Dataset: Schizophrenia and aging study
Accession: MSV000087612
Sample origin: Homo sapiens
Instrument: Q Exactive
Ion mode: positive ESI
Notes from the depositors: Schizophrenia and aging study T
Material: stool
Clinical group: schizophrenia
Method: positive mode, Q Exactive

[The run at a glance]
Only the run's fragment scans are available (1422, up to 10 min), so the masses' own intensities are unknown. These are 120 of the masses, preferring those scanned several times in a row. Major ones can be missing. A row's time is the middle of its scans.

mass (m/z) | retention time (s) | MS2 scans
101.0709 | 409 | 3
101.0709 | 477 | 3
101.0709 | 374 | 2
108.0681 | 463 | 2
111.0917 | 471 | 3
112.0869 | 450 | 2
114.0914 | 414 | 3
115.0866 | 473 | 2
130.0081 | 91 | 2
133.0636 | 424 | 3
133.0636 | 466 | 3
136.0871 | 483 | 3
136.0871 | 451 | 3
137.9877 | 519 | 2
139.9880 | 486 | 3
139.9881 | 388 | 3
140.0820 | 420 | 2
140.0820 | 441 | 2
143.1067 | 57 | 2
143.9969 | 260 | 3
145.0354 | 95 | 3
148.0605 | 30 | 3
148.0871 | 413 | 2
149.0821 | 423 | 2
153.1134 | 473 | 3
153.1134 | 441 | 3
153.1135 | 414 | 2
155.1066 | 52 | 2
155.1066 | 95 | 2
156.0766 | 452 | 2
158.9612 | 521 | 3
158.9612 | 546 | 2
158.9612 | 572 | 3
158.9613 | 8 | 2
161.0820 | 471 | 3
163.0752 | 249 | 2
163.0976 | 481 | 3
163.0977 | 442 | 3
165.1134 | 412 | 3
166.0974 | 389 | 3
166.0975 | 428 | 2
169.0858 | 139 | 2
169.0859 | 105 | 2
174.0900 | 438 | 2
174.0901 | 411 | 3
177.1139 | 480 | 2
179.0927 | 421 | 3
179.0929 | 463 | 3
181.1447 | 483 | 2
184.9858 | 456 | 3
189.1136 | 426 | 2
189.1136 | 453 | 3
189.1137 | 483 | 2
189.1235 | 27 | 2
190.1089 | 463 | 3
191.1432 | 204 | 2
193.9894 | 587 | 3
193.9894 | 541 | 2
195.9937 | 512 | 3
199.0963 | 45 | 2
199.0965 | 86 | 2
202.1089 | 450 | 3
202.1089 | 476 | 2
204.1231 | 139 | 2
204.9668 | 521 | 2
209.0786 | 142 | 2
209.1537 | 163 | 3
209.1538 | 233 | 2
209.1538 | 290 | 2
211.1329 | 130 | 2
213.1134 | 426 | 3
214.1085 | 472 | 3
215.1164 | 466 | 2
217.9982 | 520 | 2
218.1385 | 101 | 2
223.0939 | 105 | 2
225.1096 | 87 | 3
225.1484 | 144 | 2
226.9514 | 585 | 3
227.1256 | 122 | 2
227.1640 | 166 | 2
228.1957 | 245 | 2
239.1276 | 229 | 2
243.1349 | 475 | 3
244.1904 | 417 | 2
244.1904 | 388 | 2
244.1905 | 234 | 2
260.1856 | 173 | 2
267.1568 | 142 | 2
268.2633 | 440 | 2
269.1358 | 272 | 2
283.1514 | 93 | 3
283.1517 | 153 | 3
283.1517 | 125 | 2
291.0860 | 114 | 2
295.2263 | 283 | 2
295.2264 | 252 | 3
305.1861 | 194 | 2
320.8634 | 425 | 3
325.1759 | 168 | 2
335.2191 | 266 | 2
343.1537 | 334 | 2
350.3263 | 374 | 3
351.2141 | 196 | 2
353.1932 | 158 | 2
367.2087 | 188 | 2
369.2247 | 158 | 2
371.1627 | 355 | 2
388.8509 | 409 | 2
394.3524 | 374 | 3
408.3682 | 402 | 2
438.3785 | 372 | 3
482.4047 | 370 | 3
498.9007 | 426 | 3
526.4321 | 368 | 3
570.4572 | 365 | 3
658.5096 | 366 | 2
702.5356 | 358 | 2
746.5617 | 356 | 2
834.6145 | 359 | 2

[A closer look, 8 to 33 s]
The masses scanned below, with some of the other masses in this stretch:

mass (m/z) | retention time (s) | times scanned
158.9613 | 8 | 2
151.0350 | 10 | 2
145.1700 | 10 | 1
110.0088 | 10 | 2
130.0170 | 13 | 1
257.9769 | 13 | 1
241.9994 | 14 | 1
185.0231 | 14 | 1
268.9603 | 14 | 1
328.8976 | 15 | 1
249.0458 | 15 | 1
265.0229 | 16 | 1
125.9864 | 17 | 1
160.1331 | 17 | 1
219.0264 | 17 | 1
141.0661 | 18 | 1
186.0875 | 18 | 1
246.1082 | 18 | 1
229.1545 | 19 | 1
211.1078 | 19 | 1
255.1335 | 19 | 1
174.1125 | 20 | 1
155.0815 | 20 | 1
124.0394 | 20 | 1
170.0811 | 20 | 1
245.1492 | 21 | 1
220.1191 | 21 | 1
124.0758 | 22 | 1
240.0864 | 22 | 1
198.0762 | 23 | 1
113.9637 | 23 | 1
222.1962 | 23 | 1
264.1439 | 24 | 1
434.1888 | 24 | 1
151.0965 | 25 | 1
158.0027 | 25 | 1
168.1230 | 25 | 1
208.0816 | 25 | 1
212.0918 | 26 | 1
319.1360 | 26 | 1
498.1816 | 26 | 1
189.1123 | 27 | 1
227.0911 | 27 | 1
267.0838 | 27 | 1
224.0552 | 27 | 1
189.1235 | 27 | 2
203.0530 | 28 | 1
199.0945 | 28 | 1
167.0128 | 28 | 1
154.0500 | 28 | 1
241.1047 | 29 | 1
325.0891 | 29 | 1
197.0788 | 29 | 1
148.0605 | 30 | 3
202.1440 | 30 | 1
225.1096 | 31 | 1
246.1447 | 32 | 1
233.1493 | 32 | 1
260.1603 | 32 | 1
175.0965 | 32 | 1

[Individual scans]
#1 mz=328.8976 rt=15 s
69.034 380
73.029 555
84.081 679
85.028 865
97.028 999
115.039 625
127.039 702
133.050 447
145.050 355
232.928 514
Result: Small ions: 127.039 C6H7O3+, 115.039 C5H7O3+, 97.028 C5H5O2+, 85.028 C4H5O2+, 84.081 C5H10N+, 73.029 C3H5O2+, 69.034 C4H5O+. No formula scored well. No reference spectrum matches.

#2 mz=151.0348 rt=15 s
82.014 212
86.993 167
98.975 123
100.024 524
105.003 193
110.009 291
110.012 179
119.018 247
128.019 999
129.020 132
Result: Probably not a sample metabolite as such: magnesium adduct ion, MgC5H7N2O2+.

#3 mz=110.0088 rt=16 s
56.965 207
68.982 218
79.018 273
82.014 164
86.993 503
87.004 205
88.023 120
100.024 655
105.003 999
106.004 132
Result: Probably not a sample metabolite as such: magnesium adduct ion, MgC3H4NO2+.

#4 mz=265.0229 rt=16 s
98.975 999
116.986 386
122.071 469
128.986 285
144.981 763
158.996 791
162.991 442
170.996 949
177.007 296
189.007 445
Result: Probably not a sample metabolite as such: calcium adduct ion, CaC7H13O8+.

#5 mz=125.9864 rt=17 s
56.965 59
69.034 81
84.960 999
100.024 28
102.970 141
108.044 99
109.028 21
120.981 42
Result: Probably not a sample metabolite as such: calcium adduct ion, CaC3H4NO2+.

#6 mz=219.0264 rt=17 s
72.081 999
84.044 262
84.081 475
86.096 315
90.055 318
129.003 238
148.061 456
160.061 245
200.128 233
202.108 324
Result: Small ions: 90.055 C3H8NO2+, 84.044 C4H6NO+. No formula scored well. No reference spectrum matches.

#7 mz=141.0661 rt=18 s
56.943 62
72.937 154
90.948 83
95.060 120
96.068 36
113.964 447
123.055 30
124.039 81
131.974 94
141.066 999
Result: Tentative composition C6H9N2O2+.

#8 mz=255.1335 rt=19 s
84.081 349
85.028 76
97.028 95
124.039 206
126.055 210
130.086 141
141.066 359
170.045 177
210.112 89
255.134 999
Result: The ion is C12H19N2O4+. A better scan would help confirm this.
Peak formulas, by exact mass:
  255.134 = C12H19N2O4+ (precursor)
  210.112 = C11H16NO3+ loss of CH3NO
  170.045 = C7H8NO4+ loss of C5H11N
  141.066 = C6H9N2O2+
  130.086 = C6H12NO2+
  126.055 = C6H8NO2+
  124.039 = C6H6NO2+
  97.028 = C5H5O2+
  85.028 = C4H5O2+
  84.081 = C5H10N+

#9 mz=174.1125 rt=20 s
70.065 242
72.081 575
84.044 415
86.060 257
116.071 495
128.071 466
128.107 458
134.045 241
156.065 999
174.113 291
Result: Likely formula C8H15NO3 ([M+H]+, ion C8H16NO3+).
Peak formulas, by exact mass:
  174.113 = C8H16NO3+ (precursor)
  128.107 = C7H14NO+ loss of CH2O2
  128.071 = C6H10NO2+ loss of C2H6O
  116.071 = C5H10NO2+ loss of C3H6O
  86.060 = C4H8NO+ loss of C4H8O2
  84.044 = C4H6NO+ loss of C4H10O2
  72.081 = C4H10N+
  70.065 = C4H8N+

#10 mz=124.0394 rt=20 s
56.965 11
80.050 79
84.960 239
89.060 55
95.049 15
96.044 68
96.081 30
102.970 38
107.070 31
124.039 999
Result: Likely nicotinic acid, O=C(O)c1cccnc1 (C6H5NO2, [M+H]+).

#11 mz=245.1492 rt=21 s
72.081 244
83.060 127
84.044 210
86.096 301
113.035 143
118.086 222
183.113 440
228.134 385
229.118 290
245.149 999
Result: Likely formula C11H20N2O4 ([M+H]+, ion C11H21N2O4+). Class: Carboxylic acids and derivatives.
Peak formulas, by exact mass:
  245.149 = C11H21N2O4+ (precursor)
  229.118 = C10H17N2O4+ loss of CH4
  183.113 = C9H15N2O2+ loss of C2H6O2
  118.086 = C5H12NO2+
  113.035 = C4H5N2O2+
  86.096 = C5H12N+
  84.044 = C4H6NO+
  83.060 = C4H7N2+
  72.081 = C4H10N+

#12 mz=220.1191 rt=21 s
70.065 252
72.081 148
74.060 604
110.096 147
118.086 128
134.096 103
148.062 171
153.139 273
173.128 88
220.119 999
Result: Likely Zeatin, CC(=CCNc1nc[nH]c2ncnc1-2)CO (C10H13N5O, [M+H]+). A better scan would help confirm this.
Structure candidates for C10H13N5O [M+H]+, most likely first:
  Zeatin, CC(=CCNc1nc[nH]c2ncnc1-2)CO, p=79%
  other, p=21%
Peak formulas, by exact mass:
  220.119 = C10H14N5O+ (precursor)
  148.062 = C6H6N5+ loss of C4H8O
  110.096 = C7H12N+
  74.060 = C3H8NO+
  72.081 = C4H10N+
  70.065 = C4H8N+

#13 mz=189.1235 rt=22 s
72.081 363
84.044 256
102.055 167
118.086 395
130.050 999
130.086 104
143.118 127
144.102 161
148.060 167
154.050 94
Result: Likely formula C8H16N2O3 ([M+H]+, ion C8H17N2O3+).
Peak formulas, by exact mass:
  144.102 = C7H14NO2+ loss of CH3NO
  143.118 = C7H15N2O+ loss of CH2O2
  130.086 = C6H12NO2+ loss of C2H5NO
  130.050 = C5H8NO3+ loss of C3H9N
  118.086 = C5H12NO2+ loss of C3H5NO
  102.055 = C4H8NO2+ loss of C4H9NO
  84.044 = C4H6NO+
  72.081 = C4H10N+

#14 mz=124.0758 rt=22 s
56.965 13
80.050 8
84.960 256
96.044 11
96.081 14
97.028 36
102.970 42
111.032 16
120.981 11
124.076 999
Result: The ion is C7H10NO+. A better scan would help confirm this.

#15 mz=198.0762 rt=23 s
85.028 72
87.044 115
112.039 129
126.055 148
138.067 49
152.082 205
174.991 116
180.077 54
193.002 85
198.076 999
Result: Small ions: 152.082 C7H10N3O+, 138.067 C6H8N3O+, 126.055 C6H8NO2+, 112.039 C5H6NO2+, 87.044 C4H7O2+, 85.028 C4H5O2+. No formula scored well. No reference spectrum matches.

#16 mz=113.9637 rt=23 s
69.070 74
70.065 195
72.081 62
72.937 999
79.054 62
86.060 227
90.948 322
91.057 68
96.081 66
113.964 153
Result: Probably not a sample metabolite as such: iron adduct ion, FeC2H4NO+.

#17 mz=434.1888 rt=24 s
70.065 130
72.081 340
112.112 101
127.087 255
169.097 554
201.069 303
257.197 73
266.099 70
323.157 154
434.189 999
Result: Likely formula C17H31N5O4S2 ([M+H]+, ion C17H32N5O4S2+).
Peak formulas, by exact mass:
  434.189 = C17H32N5O4S2+ (precursor)
  323.157 = C12H27N4O2S2+
  266.099 = C9H20N3O2S2+
  257.197 = C12H25N4O2+
  169.097 = C8H13N2O2+
  127.087 = C6H11N2O+
  112.112 = C7H14N+
  72.081 = C4H10N+
  70.065 = C4H8N+

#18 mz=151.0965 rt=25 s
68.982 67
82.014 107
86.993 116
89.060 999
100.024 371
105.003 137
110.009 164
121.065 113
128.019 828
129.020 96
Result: Likely Triethylene glycol, OCCOCCOCCO (C6H14O4, [M+H]+). Some main peaks are unassigned, so the spectrum may be mixed.

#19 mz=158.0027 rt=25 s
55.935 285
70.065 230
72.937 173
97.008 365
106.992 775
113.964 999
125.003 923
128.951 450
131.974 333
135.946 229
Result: Probably not a sample metabolite as such: iron adduct ion, FeC5H10O2+.

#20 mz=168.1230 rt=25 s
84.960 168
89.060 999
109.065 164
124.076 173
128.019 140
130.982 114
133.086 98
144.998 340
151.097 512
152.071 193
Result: Comes out with scan 18, and together they fit one molecule, C6H14O4, as [M+H]+ there and [M+NH4]+ here. [M+NH4]+ of C6H14O4; best candidate, uncertain: Triethylene glycol, OCCOCCOCCO.
Structure candidates for C6H14O4 [M+NH4]+, most likely first:
  Triethylene glycol, OCCOCCOCCO, p=70%
  other, p=30%
Peak formulas, by exact mass:
  151.097 = C6H15O4+ loss of NH3
  133.086 = C6H13O3+ loss of H2O + NH3
  89.060 = C4H9O2+

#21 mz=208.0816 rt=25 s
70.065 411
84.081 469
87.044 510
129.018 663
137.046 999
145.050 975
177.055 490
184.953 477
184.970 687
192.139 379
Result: Tentative composition C7H14NO6+. This ion alone may not settle the call.

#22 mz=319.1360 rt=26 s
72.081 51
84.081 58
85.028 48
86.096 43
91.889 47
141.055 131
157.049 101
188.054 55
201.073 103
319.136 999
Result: Small ions: 141.055 C7H9O3+, 86.096 C5H12N+, 85.028 C4H5O2+, 84.081 C5H10N+, 72.081 C4H10N+. No formula scored well. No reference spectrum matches.

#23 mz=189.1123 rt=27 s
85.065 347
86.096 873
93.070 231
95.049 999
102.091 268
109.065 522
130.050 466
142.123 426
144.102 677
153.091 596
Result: Losses from the precursor: 2 H2O to 153.091. Small ions: 144.102 C7H14NO2+, 130.050 C5H8NO3+, 86.096 C5H12N+, 85.065 C5H9O+. No formula scored well. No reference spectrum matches.

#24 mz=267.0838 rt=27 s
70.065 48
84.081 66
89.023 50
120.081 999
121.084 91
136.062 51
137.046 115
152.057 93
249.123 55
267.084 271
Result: Small ions: 137.046 C5H5N4O+, 136.062 C5H6N5+, 120.081 C8H10N+, 89.023 C3H5O3+, 84.081 C5H10N+. No formula scored well. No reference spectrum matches.

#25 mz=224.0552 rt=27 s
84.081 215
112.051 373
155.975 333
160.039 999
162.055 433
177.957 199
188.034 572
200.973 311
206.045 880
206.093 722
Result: Tentative composition C10H10NO5+. A better scan would help confirm this.

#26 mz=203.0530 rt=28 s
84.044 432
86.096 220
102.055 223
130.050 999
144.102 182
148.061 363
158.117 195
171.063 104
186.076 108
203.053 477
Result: Small ions: 130.050 C5H8NO3+, 84.044 C4H6NO+. No formula scored well. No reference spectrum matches.

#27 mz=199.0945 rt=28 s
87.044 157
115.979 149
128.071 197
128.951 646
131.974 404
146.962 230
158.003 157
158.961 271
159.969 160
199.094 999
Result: Small ions: 128.071 C6H10NO2+, 87.044 C4H7O2+. No formula scored well. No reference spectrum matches.

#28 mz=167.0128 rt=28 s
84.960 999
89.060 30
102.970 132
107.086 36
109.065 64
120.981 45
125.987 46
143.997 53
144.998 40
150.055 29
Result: Reads as inorganic or metal-containing ion.

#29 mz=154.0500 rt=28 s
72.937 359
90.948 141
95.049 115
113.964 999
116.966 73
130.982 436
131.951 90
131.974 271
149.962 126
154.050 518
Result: Tentative composition C7H8NO3+. Some main peaks are unassigned, so the spectrum may be mixed.

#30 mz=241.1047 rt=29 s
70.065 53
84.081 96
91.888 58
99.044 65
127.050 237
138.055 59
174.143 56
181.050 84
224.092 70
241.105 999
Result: Small ions: 99.044 C5H7O2+, 84.081 C5H10N+, 70.065 C4H8N+. No formula scored well. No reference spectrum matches.

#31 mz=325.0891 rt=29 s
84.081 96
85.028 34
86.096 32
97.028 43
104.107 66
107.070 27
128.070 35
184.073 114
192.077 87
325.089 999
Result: Small ions: 128.070 C6H10NO2+, 107.070 C4H11O3+, 104.107 C5H14NO+, 97.028 C5H5O2+, 86.096 C5H12N+, 85.028 C4H5O2+, 84.081 C5H10N+. No formula scored well. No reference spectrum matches.

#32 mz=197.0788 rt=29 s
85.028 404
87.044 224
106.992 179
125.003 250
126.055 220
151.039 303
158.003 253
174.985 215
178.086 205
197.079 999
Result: Small ions: 126.055 C6H8NO2+, 87.044 C4H7O2+, 85.028 C4H5O2+. No formula scored well. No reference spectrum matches.

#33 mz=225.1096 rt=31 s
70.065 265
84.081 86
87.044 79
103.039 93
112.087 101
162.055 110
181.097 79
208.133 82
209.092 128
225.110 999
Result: Small ions: 112.087 C5H10N3+, 103.039 C4H7O3+, 87.044 C4H7O2+, 84.081 C5H10N+, 70.065 C4H8N+. No formula scored well. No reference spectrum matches.

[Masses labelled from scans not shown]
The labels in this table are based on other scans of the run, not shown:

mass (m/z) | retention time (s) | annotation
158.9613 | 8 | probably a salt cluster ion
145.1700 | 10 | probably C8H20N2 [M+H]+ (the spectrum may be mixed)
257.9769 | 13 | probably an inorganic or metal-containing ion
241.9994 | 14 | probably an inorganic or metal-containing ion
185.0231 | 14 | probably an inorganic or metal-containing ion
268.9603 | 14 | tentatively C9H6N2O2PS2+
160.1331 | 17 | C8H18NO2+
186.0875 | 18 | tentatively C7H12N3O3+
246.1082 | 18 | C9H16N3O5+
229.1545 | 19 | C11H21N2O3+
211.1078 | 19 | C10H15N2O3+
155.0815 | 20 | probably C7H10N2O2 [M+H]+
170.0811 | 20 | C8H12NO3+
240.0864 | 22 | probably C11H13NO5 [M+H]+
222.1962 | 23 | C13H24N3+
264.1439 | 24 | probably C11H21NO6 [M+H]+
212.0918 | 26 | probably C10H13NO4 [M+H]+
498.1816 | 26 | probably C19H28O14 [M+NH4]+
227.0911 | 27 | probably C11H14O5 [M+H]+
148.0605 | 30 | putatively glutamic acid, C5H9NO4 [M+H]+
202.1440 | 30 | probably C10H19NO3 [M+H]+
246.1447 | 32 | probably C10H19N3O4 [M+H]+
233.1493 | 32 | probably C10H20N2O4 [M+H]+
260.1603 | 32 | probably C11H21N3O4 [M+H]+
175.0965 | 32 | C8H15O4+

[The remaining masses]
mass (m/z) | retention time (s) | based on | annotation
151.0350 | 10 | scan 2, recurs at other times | probably a magnesium adduct ion (perhaps background, or a peak's tail)
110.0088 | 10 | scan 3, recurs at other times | probably a magnesium adduct ion (perhaps background, or a peak's tail)
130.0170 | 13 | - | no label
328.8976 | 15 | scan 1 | no label
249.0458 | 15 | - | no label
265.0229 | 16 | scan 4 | probably a calcium adduct ion
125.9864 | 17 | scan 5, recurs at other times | probably a calcium adduct ion (perhaps background, or a peak's tail)
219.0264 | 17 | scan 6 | no label
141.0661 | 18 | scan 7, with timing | probably [M+NH4]+ of the molecule that gives 124.0394 (likely nicotinic acid)
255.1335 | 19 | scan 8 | probably C12H19N2O4+
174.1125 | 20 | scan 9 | probably C8H15NO3 [M+H]+
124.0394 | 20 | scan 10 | likely nicotinic acid, C6H5NO2 [M+H]+
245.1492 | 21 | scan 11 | probably C11H20N2O4 [M+H]+
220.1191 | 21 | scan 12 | likely Zeatin, C10H13N5O [M+H]+
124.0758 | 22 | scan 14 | probably C7H10NO+
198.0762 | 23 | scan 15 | no label
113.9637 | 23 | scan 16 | probably an iron adduct ion
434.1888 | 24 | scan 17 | probably C17H31N5O4S2 [M+H]+
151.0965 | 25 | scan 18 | likely Triethylene glycol, C6H14O4 [M+H]+ (the spectrum may be mixed), usually a lab contaminant
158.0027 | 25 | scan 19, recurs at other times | probably an iron adduct ion (perhaps background, or a peak's tail)
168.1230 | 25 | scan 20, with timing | probably [M+NH4]+ of the molecule that gives 151.0965 (likely Triethylene glycol), usually a lab contaminant
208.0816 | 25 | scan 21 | tentatively C7H14NO6+
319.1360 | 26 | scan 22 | no label
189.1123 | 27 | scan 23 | no label
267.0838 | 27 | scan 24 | no label
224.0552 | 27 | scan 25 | tentatively C10H10NO5+
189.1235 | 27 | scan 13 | probably C8H16N2O3 [M+H]+
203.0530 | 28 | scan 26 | no label
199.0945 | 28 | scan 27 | no label
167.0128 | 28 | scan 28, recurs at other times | probably an inorganic or metal-containing ion (perhaps background, or a peak's tail)
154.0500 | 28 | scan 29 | tentatively C7H8NO3+ (the spectrum may be mixed)
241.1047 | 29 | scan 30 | no label
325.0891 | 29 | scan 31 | no label
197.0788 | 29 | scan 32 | no label
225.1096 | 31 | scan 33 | no label

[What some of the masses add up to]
- At 20 s, 2 masses probably come from one molecule, likely nicotinic acid (C6H5NO2): 124.0394 [M+H]+ and 141.0661 [M+NH4]+.
- At 25 s, 2 masses probably come from one molecule, likely Triethylene glycol (C6H14O4), usually a lab contaminant: 151.0965 [M+H]+ and 168.1230 [M+NH4]+.